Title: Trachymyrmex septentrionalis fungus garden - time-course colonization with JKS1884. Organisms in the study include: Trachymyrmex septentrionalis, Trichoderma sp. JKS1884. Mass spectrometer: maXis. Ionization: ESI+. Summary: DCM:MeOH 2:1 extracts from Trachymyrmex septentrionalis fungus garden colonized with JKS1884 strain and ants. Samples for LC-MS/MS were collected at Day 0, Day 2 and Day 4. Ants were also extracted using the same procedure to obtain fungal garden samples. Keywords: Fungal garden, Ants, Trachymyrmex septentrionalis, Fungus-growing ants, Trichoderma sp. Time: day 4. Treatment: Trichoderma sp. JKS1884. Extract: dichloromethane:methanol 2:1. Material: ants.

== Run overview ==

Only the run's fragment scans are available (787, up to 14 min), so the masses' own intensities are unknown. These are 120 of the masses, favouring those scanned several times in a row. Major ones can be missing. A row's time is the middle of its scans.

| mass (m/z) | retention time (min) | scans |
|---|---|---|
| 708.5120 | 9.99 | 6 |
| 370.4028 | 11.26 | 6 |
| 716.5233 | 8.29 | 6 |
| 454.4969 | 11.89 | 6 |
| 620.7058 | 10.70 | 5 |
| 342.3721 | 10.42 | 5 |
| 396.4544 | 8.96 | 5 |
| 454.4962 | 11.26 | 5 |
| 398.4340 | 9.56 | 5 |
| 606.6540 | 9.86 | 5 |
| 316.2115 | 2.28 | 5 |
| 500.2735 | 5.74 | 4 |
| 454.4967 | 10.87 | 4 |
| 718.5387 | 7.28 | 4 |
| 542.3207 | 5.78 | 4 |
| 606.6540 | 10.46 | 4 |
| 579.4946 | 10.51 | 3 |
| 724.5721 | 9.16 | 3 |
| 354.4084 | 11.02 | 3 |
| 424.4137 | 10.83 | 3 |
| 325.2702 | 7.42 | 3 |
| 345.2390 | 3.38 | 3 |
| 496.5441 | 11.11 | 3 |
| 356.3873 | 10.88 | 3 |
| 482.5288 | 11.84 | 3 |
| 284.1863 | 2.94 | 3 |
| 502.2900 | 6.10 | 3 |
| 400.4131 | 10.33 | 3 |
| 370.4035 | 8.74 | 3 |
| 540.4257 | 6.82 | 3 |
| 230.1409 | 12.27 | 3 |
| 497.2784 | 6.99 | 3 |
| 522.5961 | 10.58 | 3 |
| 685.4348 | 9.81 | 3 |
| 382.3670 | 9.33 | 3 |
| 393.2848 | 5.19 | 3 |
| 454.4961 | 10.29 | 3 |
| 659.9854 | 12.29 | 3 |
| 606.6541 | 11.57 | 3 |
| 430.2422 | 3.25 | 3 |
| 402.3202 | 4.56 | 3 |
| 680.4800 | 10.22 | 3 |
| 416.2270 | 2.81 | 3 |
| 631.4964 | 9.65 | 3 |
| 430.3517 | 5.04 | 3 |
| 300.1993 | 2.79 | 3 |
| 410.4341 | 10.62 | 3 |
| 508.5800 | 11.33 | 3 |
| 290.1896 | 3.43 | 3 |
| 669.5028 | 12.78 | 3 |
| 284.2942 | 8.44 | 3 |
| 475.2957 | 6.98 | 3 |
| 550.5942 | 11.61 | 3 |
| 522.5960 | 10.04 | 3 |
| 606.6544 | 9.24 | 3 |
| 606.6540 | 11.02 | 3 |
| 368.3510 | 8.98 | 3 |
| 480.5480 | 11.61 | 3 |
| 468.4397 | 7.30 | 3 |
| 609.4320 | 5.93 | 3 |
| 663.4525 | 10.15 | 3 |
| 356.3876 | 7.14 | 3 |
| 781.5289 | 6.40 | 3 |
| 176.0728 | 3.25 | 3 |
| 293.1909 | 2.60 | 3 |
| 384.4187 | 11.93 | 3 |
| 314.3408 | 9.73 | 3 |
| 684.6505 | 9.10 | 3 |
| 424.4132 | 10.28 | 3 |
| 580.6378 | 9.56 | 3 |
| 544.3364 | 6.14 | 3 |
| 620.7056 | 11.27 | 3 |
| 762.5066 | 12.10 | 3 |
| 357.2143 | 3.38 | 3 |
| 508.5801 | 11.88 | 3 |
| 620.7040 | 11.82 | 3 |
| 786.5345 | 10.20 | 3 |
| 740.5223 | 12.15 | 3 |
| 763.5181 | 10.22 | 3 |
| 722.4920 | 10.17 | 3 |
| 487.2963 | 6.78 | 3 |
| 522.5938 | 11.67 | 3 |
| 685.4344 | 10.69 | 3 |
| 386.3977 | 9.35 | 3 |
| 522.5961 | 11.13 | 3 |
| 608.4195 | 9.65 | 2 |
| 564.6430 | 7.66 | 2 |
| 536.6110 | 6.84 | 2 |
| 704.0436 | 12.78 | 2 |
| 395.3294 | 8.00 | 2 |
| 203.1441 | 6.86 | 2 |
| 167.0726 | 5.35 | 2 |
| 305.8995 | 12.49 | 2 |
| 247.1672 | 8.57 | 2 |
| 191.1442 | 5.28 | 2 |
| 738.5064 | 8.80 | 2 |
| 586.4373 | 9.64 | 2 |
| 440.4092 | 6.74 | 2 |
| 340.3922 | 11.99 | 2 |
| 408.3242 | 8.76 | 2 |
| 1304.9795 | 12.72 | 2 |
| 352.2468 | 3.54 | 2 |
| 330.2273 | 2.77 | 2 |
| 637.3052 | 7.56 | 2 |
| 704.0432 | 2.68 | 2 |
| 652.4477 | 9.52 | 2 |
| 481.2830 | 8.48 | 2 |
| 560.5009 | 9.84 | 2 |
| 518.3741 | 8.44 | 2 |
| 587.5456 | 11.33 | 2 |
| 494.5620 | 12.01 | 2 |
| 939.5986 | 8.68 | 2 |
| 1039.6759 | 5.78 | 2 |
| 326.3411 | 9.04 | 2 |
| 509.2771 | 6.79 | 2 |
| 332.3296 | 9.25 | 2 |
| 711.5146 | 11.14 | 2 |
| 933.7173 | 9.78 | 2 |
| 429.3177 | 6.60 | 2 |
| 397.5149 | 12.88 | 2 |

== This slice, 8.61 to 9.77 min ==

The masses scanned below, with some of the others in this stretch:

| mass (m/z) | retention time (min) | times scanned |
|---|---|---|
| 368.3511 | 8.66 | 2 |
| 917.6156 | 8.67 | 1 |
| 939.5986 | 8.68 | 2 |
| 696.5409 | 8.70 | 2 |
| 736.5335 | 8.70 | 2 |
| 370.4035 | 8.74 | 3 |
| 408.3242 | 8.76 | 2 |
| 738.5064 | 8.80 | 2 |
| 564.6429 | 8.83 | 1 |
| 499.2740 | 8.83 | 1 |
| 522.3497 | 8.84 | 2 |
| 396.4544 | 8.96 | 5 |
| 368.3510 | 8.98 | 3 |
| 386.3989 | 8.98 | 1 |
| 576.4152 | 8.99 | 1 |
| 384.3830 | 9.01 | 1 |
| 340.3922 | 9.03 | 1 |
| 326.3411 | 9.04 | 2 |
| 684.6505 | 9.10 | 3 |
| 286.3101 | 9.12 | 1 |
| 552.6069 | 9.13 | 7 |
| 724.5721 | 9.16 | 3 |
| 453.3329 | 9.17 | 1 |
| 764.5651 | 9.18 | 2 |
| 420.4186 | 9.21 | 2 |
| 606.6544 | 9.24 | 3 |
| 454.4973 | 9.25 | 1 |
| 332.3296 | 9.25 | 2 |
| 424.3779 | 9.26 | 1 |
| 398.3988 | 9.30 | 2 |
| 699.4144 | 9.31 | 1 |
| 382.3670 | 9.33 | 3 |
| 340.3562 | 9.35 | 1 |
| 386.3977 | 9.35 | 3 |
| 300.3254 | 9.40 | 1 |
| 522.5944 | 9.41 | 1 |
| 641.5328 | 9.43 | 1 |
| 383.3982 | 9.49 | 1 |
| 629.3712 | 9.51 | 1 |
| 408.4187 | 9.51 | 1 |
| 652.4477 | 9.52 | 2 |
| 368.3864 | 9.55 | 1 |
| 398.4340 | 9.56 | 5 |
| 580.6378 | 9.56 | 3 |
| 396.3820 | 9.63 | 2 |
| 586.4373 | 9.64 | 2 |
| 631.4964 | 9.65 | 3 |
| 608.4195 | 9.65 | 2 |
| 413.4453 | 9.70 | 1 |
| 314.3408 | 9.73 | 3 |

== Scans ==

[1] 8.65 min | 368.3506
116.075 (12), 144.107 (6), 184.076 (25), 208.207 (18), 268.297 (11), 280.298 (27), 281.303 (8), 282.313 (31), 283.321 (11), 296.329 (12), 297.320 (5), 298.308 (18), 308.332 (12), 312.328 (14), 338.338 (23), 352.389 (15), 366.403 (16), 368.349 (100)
Mass differences fit C2H4O2 to 308.332.

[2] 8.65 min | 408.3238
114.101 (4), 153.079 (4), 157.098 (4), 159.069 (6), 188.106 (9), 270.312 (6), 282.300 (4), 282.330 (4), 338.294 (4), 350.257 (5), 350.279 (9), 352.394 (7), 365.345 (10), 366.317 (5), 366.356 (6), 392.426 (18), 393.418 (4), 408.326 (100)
Mass differences fit C2H2O to 366.317.

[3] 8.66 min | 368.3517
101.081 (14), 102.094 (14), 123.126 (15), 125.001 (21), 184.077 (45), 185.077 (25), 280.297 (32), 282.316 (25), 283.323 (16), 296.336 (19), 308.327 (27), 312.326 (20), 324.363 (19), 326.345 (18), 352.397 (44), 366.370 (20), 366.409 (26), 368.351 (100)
Mass differences fit C2H2O to 326.345, CO2 to 324.363.

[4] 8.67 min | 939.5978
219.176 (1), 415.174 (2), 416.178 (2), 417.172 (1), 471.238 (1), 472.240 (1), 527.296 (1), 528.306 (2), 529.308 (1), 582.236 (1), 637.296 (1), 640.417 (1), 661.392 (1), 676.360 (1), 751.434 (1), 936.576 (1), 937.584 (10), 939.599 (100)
Tentative composition C56H84NaO10+. Another ion of the same compound would help confirm this.

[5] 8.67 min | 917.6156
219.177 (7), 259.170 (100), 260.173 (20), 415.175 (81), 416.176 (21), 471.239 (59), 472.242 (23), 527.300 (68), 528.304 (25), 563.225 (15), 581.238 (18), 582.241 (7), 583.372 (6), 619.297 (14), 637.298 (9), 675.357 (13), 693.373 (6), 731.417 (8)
Likely CC(C)(C)c1cc(CCC(=O)OCC(CO)(COC(=O)CCc2cc(C(C)(C)C)c(O)c(C(C)(C)C)c2)COC(=O)CCc2cc(C(C)(C)C)c(O)c(C(C)(C)C)c2)cc(C(C)(C)C)c1O (C56H84O10, [M+H]+). (p = 0.73).
Assigned peaks: m/z 731.417 C44H59O9+ | m/z 675.357 C40H51O9+ | m/z 619.297 C36H43O9+ | m/z 581.238 C32H37O10+ | m/z 527.300 C31H43O7+ | m/z 471.239 C27H35O7+ | m/z 415.175 C23H27O7+ | m/z 259.170 C17H23O2+ | m/z 219.177 C15H23O+ (*Cc1cc(C(C)(C)C)c(O)c(C(C)(C)C)c1)
Candidates for C56H84O10 [M+H]+, with the chance of each: CC(C)(C)c1cc(CCC(=O)OCC(CO)(COC(=O)CCc2cc(C(C)(C)C)c(O)c(C(C)(C)C)c2)COC(=O)CCc2cc(C(C)(C)C)c(O)c(C(C)(C)C)c2)cc(C(C)(C)C)c1O (0.73) | something else (0.27)

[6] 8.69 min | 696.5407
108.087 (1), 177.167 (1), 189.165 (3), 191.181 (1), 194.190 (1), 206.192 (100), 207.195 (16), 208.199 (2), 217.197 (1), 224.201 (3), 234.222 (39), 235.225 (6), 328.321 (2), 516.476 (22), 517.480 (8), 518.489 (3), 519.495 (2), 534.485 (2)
Tentatively the lipid HexCer 34:3;O2 (C40H73NO8, [M+H]+). (p = 0.60).
Assigned peaks: m/z 234.222 C16H28N+ | m/z 206.192 C14H24N+

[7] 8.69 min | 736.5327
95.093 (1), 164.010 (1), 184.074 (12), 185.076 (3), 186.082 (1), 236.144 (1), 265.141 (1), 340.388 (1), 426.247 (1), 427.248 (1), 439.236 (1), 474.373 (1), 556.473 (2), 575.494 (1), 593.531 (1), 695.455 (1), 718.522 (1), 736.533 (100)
C42H75NO7P+; most likely C42H74NO7P as [M+H]+. No structure assigned. (p = 0.75). Likely class: Glycerophospholipids.
Assigned peaks: m/z 736.533 C42H75NO7P+ precursor | m/z 718.522 C42H73NO6P+ (H2O lost) | m/z 593.531 C41H69O2+ | m/z 556.473 C36H62NO3+ | m/z 474.373 C26H53NO4P+ | m/z 236.144 C17H18N+ | m/z 184.074 C5H15NO4P+

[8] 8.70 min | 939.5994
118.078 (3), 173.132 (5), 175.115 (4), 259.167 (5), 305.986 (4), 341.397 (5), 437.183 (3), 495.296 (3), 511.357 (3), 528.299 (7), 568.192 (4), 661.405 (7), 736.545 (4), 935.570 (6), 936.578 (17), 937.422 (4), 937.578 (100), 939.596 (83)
Elutes with scan 5, and together they fit one molecule, C56H84O10, as [M+H]+ there and [M+Na]+ here. The ion is then C56H84NaO10+.

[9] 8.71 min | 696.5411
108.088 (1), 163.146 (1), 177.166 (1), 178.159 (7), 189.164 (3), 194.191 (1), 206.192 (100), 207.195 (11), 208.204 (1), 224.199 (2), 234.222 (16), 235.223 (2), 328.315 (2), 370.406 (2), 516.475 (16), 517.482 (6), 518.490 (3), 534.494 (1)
Tentatively the lipid HexCer 34:3;O2 (C40H73NO8, [M+H]+). (p = 0.60).
Assigned peaks: m/z 234.222 C16H28N+ | m/z 206.192 C14H24N+ | m/z 178.159 C12H20N+

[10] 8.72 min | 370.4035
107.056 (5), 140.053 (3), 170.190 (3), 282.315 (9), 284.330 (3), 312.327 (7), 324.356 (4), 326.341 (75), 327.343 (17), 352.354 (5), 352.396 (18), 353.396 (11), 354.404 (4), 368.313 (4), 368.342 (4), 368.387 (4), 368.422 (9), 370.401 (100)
Mass differences fit H2O to 352.396. Ranked ion formulas (unconfirmed): C24H52NO+ 0.80. The first would be C24H51NO as [M+H]+. Assuming C24H52NO+: fragments: 352.396 C24H50N+, 326.341 C21H44NO+, 312.327 C20H42NO+.

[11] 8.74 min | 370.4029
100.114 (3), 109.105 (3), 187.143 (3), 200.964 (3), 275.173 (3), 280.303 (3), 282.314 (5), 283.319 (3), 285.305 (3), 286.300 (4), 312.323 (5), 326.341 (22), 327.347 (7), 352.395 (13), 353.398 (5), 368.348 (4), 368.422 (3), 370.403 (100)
Mass differences fit H2O to 352.395. Ranked ion formulas (unconfirmed): C24H52NO+ 0.42.

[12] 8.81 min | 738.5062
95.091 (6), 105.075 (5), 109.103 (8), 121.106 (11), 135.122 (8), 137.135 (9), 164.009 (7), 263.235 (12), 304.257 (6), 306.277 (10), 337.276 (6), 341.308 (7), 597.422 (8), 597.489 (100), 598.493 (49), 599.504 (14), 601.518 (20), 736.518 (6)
[M+H]+ of PE 36:5, C41H72NO8P (rule-based lipid annotation).
Assigned peaks: m/z 599.504 C39H67O4+ | m/z 341.308 C21H41O3+ | m/z 337.276 C21H37O3+

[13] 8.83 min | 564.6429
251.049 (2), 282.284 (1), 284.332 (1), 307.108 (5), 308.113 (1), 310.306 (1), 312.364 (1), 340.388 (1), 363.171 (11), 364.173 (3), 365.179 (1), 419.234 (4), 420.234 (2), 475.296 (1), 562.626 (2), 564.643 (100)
Tentative composition C39H82N+. A better scan would help confirm this.

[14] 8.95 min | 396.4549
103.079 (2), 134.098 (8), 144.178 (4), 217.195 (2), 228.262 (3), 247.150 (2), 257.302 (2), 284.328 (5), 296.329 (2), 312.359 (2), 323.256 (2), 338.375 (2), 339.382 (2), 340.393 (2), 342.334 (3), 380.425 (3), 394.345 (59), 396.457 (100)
Tentative composition C27H58N+. A better scan would help confirm this.

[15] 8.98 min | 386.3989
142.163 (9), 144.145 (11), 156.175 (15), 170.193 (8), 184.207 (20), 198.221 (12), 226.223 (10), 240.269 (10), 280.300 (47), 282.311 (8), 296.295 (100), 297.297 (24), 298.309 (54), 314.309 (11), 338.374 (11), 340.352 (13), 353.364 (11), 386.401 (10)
Fragments with one fitting formula: 156.175 C10H22N+.

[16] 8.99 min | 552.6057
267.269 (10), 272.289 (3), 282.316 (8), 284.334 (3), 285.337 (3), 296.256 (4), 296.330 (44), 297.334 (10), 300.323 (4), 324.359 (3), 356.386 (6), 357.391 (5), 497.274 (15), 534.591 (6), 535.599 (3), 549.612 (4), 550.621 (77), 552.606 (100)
Tentative composition C37H78NO+.

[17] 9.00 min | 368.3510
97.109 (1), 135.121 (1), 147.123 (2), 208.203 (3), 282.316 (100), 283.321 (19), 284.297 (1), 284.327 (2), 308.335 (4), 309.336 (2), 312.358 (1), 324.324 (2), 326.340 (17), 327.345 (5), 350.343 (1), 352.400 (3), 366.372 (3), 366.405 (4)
Composition C23H46NO2+; not identified further. A better scan would help confirm this. (p = 0.94).
Assigned peaks: m/z 282.316 C19H40N+ (C4H6O2 lost)

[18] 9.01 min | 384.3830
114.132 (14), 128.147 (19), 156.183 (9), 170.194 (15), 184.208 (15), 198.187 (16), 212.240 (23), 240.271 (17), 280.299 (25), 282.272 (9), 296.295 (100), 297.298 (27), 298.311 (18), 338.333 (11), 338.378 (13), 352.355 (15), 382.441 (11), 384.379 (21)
Tentative composition C24H50NO2+.

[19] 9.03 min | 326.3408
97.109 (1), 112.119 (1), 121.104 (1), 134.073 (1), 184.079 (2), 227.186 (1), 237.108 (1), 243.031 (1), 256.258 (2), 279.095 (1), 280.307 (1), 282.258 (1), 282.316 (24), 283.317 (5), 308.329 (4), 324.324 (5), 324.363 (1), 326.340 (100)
Ranked ion formulas (unconfirmed): C21H44NO+ 0.39.

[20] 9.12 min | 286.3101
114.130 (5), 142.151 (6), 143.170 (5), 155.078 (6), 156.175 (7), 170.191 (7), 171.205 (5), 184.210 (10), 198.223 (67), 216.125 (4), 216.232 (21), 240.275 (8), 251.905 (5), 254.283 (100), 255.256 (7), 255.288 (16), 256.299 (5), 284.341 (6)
Composition C18H40NO+; not identified further. A better scan would help confirm this.

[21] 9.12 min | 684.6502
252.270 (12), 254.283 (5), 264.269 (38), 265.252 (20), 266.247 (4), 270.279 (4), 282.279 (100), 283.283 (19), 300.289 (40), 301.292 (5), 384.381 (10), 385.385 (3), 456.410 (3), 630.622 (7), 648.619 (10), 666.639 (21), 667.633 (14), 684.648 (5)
Tentatively the lipid Cer 42:0;O4 (C42H85NO5, [M+H]+). (p = 0.52).
Assigned peaks: m/z 684.648 C42H86NO5+ precursor | m/z 666.639 C42H84NO4+ (H2O lost) | m/z 630.622 C42H80NO2+ (3 H2O lost) | m/z 300.289 C18H38NO2+ | m/z 282.279 C18H36NO+ | m/z 270.279 C17H36NO+ | m/z 264.269 C18H34N+ | m/z 252.270 C17H34N+

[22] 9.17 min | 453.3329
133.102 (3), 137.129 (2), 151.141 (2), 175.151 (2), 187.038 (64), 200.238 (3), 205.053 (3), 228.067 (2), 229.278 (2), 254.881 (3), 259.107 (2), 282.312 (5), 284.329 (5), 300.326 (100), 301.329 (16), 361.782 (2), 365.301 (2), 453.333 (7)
Tentative composition C28H46NaO3+. Another ion of the same compound would help confirm this.

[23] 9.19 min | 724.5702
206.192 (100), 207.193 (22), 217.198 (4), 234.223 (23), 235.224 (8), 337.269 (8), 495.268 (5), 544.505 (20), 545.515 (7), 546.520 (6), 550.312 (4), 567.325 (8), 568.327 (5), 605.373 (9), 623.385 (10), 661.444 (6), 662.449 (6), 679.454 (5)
Tentatively the lipid HexCer 36:3;O2 (C42H77NO8, [M+H]+). (p = 0.63).
Assigned peaks: m/z 545.515 C33H69O5+ | m/z 544.505 C40H64+• | m/z 234.223 C16H28N+ | m/z 217.198 C16H25+ | m/z 206.192 C14H24N+

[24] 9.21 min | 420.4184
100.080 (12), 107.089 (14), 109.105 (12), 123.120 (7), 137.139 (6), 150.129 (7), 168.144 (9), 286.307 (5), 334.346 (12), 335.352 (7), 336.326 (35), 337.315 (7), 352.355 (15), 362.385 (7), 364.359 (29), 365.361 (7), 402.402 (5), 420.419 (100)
Mass differences fit C4H8 to 364.359. Fragments with one fitting formula: 150.129 C10H16N+.

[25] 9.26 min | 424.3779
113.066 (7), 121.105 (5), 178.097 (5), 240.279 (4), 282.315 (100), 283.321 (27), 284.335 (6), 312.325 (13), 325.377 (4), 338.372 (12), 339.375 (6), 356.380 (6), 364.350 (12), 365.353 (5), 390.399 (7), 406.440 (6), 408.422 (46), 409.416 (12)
Tentative composition C26H50NO3+.

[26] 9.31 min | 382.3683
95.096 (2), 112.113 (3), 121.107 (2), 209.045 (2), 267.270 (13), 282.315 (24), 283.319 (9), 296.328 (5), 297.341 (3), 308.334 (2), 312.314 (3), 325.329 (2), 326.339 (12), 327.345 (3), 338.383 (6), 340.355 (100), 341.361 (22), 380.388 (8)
Tentative composition C24H48NO2+. A better scan would help confirm this.

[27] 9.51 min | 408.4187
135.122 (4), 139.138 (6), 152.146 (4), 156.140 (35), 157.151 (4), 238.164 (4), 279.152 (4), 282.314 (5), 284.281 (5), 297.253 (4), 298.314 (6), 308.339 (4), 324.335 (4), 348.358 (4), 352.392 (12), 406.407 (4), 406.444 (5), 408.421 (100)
Tentative composition C27H54NO+.

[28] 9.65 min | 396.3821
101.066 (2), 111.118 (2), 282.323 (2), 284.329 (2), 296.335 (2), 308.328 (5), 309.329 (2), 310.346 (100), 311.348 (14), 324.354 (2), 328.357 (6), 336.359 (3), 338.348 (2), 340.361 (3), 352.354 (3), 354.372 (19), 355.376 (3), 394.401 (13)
Tentative composition C25H50NO2+. A better scan would help confirm this.

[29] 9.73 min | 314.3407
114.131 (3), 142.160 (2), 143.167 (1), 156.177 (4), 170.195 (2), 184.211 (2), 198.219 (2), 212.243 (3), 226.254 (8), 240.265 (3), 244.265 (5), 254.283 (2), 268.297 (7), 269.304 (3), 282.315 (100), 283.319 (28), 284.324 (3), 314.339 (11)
Tentative composition C20H44NO+. A better scan would help confirm this.

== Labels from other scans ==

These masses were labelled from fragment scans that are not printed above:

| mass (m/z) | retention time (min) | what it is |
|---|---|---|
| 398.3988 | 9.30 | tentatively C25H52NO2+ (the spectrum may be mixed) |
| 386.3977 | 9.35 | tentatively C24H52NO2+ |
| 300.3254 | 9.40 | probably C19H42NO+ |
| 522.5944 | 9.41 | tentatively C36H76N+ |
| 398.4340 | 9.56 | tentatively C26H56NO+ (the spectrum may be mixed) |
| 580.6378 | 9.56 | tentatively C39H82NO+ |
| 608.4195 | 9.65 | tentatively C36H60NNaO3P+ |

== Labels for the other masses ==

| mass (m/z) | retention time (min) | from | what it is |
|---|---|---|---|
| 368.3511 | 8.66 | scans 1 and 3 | unlabelled |
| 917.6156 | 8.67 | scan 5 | likely CC(C)(C)c1cc(CCC(=O)OCC(CO)(COC(=O)CCc2cc(C(C)(C)C)c(O)c(C(C)(C)C)c2)COC(=O)CCc2cc(C(C)(C)C)c(O)c(C(C)(C)C)c2)cc(C(C)(C)C)c1O, C56H84O10 [M+H]+, usually a lab contaminant |
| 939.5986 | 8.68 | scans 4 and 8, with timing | probably [M+Na]+ of the molecule that gives 917.6156 (C56H84O10), usually a lab contaminant |
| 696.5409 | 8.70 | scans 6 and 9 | tentatively HexCer 34:3;O2, C40H73NO8 [M+H]+ |
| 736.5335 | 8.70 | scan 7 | probably C42H74NO7P [M+H]+ |
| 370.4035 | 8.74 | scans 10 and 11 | unlabelled |
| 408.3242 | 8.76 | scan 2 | unlabelled |
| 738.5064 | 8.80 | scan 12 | PE 36:5, C41H72NO8P [M+H]+ |
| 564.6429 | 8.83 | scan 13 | tentatively C39H82N+ |
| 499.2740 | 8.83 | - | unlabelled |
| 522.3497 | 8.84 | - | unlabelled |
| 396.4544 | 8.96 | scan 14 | tentatively C27H58N+ |
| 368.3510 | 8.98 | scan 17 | probably C23H46NO2+ |
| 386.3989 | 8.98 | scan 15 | unlabelled |
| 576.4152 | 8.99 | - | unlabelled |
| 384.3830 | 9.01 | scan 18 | tentatively C24H50NO2+ |
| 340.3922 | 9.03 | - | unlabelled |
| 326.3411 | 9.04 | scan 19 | unlabelled |
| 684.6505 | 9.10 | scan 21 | tentatively Cer 42:0;O4, C42H85NO5 [M+H]+ |
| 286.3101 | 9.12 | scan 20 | probably C18H40NO+ |
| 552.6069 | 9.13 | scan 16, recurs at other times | tentatively C37H78NO+ (perhaps background, or a peak's tail) |
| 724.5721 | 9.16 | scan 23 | tentatively HexCer 36:3;O2, C42H77NO8 [M+H]+ |
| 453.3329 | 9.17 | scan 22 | tentatively C28H46NaO3+ |
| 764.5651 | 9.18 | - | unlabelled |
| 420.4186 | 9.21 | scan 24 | unlabelled |
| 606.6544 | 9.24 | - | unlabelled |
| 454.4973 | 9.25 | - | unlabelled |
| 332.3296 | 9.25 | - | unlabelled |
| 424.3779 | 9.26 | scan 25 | tentatively C26H50NO3+ |
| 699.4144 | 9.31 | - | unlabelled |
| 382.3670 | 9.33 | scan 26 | tentatively C24H48NO2+ |
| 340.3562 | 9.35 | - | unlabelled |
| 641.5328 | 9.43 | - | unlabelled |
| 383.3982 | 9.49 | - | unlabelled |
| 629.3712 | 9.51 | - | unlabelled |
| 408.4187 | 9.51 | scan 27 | tentatively C27H54NO+ |
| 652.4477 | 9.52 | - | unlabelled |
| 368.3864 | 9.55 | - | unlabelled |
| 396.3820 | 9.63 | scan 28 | tentatively C25H50NO2+ |
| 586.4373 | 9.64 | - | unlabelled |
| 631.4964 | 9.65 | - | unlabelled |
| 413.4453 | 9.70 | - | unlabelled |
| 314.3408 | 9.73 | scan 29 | tentatively C20H44NO+ |

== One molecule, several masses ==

- At 8.67 min, 2 masses probably come from one molecule, likely CC(C)(C)c1cc(CCC(=O)OCC(CO)(COC(=O)CCc2cc(C(C)(C)C)c(O)c(C(C)(C)C)c2)COC(=O)CCc2cc(C(C)(C)C)c(O)c(C(C)(C)C)c2)cc(C(C)(C)C)c1O (C56H84O10), usually a lab contaminant: 917.6156 [M+H]+ and 939.5986 [M+Na]+.